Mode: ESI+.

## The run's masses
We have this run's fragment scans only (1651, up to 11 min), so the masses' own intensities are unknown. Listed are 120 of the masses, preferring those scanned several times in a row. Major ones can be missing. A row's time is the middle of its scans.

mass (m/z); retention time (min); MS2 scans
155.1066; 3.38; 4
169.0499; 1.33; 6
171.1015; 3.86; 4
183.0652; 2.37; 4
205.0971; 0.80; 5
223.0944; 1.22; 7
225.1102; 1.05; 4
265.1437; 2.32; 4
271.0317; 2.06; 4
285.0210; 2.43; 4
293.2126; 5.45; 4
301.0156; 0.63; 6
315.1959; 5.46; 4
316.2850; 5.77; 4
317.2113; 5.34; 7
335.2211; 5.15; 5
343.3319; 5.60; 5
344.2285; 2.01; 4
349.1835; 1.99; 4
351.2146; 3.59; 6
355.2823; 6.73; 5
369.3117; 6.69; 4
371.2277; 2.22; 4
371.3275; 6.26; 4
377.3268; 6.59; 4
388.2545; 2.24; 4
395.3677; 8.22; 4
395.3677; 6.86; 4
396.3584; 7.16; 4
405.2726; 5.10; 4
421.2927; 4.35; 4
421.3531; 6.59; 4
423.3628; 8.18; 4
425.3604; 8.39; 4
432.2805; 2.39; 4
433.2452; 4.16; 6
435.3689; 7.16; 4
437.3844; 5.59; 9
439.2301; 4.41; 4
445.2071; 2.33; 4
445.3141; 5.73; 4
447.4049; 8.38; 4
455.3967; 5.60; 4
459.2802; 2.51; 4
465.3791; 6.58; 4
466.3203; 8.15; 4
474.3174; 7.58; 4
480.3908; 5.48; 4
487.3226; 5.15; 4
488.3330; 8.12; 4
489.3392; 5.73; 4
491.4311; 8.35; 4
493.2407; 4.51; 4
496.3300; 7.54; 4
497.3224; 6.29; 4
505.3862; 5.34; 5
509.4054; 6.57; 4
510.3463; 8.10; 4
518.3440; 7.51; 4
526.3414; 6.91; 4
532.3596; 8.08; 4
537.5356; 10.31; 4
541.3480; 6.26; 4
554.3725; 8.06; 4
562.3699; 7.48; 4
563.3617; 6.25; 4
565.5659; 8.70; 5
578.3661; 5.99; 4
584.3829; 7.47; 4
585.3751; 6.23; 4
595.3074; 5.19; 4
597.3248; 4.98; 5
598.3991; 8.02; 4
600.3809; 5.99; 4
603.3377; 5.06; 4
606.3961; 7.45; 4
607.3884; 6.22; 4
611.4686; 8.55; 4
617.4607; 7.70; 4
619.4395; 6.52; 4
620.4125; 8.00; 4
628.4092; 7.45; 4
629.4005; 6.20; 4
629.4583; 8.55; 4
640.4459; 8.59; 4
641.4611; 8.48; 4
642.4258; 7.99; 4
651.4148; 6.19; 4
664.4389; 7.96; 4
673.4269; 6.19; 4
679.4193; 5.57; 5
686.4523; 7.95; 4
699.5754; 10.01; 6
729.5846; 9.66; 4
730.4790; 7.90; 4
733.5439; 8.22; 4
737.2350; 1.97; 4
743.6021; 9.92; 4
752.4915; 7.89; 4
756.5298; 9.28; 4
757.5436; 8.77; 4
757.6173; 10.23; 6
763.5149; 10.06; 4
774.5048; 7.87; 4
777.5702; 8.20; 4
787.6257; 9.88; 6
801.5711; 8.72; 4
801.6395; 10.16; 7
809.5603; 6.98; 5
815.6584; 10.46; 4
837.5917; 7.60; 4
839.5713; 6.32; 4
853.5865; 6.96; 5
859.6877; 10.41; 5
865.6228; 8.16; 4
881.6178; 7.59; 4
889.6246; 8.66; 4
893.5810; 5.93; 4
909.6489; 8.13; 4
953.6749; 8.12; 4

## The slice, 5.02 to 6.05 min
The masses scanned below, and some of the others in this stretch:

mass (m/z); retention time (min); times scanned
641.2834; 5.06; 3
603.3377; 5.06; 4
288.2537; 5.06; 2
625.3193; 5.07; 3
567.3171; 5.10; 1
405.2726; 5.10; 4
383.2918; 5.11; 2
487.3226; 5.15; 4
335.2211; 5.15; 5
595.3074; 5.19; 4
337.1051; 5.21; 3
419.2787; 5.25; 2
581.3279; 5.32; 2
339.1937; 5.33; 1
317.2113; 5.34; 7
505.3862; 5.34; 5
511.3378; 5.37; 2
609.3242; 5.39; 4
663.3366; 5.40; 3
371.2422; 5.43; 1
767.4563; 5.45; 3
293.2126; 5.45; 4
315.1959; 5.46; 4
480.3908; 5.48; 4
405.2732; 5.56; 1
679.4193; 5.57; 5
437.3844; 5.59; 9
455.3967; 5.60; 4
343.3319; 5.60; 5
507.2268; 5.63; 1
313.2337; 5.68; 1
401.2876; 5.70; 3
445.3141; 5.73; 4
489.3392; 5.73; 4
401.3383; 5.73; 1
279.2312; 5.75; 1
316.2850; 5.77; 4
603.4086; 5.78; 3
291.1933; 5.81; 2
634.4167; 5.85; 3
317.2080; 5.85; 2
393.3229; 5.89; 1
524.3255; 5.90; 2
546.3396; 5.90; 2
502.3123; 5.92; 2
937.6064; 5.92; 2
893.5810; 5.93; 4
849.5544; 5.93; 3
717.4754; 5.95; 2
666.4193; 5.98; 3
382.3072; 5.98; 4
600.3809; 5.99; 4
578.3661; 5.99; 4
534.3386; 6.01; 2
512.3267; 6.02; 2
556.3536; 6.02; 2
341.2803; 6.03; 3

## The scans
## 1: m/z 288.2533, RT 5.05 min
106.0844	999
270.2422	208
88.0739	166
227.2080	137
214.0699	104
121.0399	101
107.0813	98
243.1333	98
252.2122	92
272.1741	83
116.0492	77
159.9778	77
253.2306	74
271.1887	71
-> The ion is C16H34NO3+. Some main peaks are unassigned, so the spectrum may be mixed.

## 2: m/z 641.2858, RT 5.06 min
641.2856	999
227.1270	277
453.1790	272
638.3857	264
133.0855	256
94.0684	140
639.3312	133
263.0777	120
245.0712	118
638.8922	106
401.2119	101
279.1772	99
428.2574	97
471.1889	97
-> Unassigned.

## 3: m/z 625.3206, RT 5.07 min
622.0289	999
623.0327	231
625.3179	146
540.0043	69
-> Tentative composition C30H50NaO12+. This ion alone may not settle the call. Some main peaks are unassigned, so the spectrum may be mixed.

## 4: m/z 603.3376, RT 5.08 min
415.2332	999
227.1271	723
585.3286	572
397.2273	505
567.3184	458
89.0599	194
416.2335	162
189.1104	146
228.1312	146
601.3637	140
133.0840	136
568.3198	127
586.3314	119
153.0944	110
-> Tentative composition C30H51O12+. This ion alone may not settle the call.
Assigned peaks: 585.3286 C30H49O11+ loss of H2O | 415.2332 C21H35O8+ loss of C9H16O4 | 227.1271 C12H19O4+ | 89.0599 C4H9O2+

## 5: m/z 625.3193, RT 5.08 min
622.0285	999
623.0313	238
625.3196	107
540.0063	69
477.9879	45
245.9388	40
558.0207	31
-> Tentative composition C30H50NaO12+. This ion alone may not settle the call. Some main peaks are unassigned, so the spectrum may be mixed.

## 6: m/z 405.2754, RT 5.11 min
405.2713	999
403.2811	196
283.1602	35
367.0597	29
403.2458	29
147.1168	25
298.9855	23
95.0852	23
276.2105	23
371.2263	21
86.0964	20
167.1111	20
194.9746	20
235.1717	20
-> By mass alone: 147.1168 C11H15+, 95.0852 C7H11+, 86.0964 C5H12N+.

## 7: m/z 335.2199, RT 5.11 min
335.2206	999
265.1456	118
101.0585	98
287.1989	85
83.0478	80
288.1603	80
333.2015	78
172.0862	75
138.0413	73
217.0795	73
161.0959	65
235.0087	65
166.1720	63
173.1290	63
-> Tentative composition C18H32NaO4+. A better scan would help confirm this.

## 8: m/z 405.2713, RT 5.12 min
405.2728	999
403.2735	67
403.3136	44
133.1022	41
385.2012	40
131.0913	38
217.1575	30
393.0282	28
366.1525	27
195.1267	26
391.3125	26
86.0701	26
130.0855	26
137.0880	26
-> Tentative composition C21H38N2NaO4+. This ion alone may not settle the call.

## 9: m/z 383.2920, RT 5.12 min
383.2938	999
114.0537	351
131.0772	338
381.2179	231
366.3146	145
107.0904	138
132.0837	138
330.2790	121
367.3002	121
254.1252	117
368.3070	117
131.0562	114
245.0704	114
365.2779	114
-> No annotation.

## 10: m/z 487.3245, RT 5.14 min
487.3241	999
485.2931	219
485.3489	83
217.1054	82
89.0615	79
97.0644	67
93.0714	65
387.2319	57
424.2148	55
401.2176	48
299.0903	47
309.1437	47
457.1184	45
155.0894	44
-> The ion is C24H48NaO8+. This ion alone may not settle the call.

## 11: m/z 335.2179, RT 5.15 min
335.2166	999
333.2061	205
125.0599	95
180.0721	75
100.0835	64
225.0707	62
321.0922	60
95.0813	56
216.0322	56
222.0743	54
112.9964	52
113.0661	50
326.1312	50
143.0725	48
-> By mass alone: 125.0599 C7H9O2+.

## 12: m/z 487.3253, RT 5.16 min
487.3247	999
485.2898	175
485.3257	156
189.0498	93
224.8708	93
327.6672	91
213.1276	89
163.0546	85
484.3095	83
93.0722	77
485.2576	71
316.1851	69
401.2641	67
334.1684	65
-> Tentative composition C24H48NaO8+. This ion alone may not settle the call.

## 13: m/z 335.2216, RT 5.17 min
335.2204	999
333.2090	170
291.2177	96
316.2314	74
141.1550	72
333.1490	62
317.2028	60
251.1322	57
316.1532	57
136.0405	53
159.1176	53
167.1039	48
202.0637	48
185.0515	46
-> Tentative composition C20H31O4+. A better scan would help confirm this.

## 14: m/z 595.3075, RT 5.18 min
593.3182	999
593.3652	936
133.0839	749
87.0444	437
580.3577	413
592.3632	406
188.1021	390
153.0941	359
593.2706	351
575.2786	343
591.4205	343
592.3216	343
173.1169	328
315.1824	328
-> By mass alone: 173.1169 C9H17O3+, 87.0444 C4H7O2+.

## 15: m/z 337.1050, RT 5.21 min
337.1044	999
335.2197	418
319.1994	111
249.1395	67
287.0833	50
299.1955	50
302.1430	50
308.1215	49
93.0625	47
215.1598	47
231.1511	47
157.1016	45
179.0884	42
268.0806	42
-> Tentative composition C18H18NaO5+. A better scan would help confirm this.

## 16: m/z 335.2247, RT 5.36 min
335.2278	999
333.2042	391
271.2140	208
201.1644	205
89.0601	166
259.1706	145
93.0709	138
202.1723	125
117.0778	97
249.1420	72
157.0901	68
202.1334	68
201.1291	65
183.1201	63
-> By mass alone: 89.0601 C4H9O2+.

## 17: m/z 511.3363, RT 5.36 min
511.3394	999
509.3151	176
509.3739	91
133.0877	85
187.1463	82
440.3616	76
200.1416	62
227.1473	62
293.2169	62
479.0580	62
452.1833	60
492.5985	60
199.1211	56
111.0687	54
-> Tentative composition C30H48NaO5+. A better scan would help confirm this.

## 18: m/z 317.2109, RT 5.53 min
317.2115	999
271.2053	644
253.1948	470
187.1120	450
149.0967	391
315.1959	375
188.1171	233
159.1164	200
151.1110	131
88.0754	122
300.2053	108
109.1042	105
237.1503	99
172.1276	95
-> Ion C20H29O3+, likely [M+H]+ of C20H28O3; structure open.
Candidates for C20H28O3 [M+H]+, with the chance of each: C=C1CC23CC1CCC2C1(C)CCCCC2C(=O)OC(C21)C3O: 4% | Majusanic acid E, CC(CO)c1ccc2c(c1)CCC1C(C)(C(=O)O)CCCC21C: 3% | C=C1CC23CCC1CC2C1(C)CCCC2(C)C(=O)OC(C21)C3O: 3% | something else: 90%
Assigned peaks: 317.2115 C20H29O3+ (precursor) | 271.2053 C19H27O+ loss of CH2O2 | 253.1948 C19H25+ loss of CH2O2 + H2O | 187.1120 C13H15O+ loss of C7H14O2 | 159.1164 C12H15+ loss of C8H14O3 | 151.1110 C10H15O+ loss of C10H14O2 | 149.0967 C10H13O+ loss of C10H16O2

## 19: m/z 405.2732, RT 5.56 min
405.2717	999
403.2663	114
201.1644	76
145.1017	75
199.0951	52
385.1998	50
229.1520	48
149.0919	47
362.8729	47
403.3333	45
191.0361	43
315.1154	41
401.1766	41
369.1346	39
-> Tentative composition C21H38N2NaO4+. This ion alone may not settle the call.

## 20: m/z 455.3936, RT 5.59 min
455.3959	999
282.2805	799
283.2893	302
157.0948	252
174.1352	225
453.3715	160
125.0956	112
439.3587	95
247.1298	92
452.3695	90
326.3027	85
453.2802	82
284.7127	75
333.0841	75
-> Not annotated.

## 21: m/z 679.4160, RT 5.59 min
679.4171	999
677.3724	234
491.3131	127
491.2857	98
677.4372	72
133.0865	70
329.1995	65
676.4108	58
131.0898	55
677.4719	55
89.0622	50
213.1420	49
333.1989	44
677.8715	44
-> Tentative composition C39H60NaO8+. A better scan would help confirm this.

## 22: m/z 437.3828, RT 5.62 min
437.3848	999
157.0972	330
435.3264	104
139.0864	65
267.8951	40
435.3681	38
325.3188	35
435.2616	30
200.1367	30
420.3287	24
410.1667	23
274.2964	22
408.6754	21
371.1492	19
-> By mass alone: 157.0972 C7H13N2O2+, 139.0864 C7H11N2O+.

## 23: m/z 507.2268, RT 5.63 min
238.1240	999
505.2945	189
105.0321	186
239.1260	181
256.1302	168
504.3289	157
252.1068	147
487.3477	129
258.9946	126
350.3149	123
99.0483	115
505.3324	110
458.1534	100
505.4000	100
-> Tentative composition C32H31N2O4+.

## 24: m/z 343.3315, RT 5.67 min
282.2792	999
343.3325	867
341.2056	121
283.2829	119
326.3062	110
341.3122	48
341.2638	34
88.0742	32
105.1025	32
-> The ion is C20H43N2O2+. A better scan would help confirm this.
Assigned peaks: 343.3325 C20H43N2O2+ (precursor) | 326.3062 C20H40NO2+ loss of NH3 | 282.2792 C18H36NO+ loss of C2H7NO

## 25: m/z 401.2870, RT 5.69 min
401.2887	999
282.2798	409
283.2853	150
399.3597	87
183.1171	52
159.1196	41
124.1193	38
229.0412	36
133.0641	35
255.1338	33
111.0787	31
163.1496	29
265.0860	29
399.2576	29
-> The ion is C20H42NaO6+. This ion alone may not settle the call.

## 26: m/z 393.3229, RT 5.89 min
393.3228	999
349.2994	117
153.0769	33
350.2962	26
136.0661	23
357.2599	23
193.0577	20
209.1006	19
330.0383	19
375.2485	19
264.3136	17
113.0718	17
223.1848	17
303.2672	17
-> By mass alone: 153.0769 C6H9N4O+.

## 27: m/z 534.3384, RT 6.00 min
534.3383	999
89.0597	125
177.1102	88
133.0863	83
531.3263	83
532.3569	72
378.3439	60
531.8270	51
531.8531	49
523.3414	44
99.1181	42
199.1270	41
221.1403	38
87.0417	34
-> By mass alone: 89.0597 C4H9O2+.

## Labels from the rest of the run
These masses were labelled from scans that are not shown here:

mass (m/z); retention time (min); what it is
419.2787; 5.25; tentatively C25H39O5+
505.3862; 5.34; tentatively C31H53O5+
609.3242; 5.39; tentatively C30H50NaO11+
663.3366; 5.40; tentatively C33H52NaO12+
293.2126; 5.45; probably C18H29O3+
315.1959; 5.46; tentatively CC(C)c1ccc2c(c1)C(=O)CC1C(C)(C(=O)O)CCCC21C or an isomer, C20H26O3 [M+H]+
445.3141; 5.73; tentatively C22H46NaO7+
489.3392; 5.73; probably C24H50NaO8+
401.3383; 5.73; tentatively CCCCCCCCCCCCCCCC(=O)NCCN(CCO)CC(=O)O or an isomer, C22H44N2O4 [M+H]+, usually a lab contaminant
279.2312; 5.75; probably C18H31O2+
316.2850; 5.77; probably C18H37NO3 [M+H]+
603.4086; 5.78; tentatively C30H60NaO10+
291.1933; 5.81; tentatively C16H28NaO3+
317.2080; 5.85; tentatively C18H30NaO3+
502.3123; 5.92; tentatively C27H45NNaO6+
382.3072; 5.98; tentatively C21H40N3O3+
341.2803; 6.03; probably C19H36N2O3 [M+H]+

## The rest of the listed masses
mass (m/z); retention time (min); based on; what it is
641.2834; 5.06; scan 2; unknown
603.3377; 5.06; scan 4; tentatively C30H51O12+
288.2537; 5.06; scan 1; probably C16H34NO3+ (the spectrum may be mixed)
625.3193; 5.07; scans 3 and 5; tentatively C30H50NaO12+ (the spectrum may be mixed)
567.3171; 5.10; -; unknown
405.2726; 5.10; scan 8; tentatively C21H38N2NaO4+
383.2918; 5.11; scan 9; unknown
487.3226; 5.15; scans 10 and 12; probably C24H48NaO8+
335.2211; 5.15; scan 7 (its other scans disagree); tentatively C18H32NaO4+
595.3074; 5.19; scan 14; unknown
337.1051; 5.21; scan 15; tentatively C18H18NaO5+
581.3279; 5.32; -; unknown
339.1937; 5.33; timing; probably [M+Na]+ of the molecule that gives 317.2113 (C20H28O3)
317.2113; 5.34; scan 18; probably C20H28O3 [M+H]+
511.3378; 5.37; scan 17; tentatively C30H48NaO5+
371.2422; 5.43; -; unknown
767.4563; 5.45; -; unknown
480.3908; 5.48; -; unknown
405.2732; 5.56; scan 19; tentatively C21H38N2NaO4+
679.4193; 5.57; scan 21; tentatively C39H60NaO8+
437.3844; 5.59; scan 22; unknown
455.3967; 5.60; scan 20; unknown
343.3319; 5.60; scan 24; probably C20H43N2O2+
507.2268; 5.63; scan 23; tentatively C32H31N2O4+
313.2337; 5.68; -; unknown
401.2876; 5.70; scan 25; probably C20H42NaO6+
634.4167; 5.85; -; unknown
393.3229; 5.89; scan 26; unknown
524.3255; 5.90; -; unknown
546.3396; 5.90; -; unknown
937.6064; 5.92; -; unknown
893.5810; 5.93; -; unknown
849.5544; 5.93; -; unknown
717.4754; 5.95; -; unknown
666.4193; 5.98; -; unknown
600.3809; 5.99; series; likely a PEG-type polymer or detergent, in a series 44.026 Da apart in neutral mass
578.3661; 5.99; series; likely a PEG-type polymer or detergent, in a series 44.026 Da apart in neutral mass
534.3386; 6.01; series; likely a PEG-type polymer or detergent, in a series 44.026 Da apart in neutral mass
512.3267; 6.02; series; likely a PEG-type polymer or detergent, in a series 44.026 Da apart in neutral mass
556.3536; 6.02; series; likely a PEG-type polymer or detergent, in a series 44.026 Da apart in neutral mass

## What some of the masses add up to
- At 5.34 min, 2 masses probably come from one molecule, C20H28O3: 317.2113 [M+H]+ and 339.1937 [M+Na]+.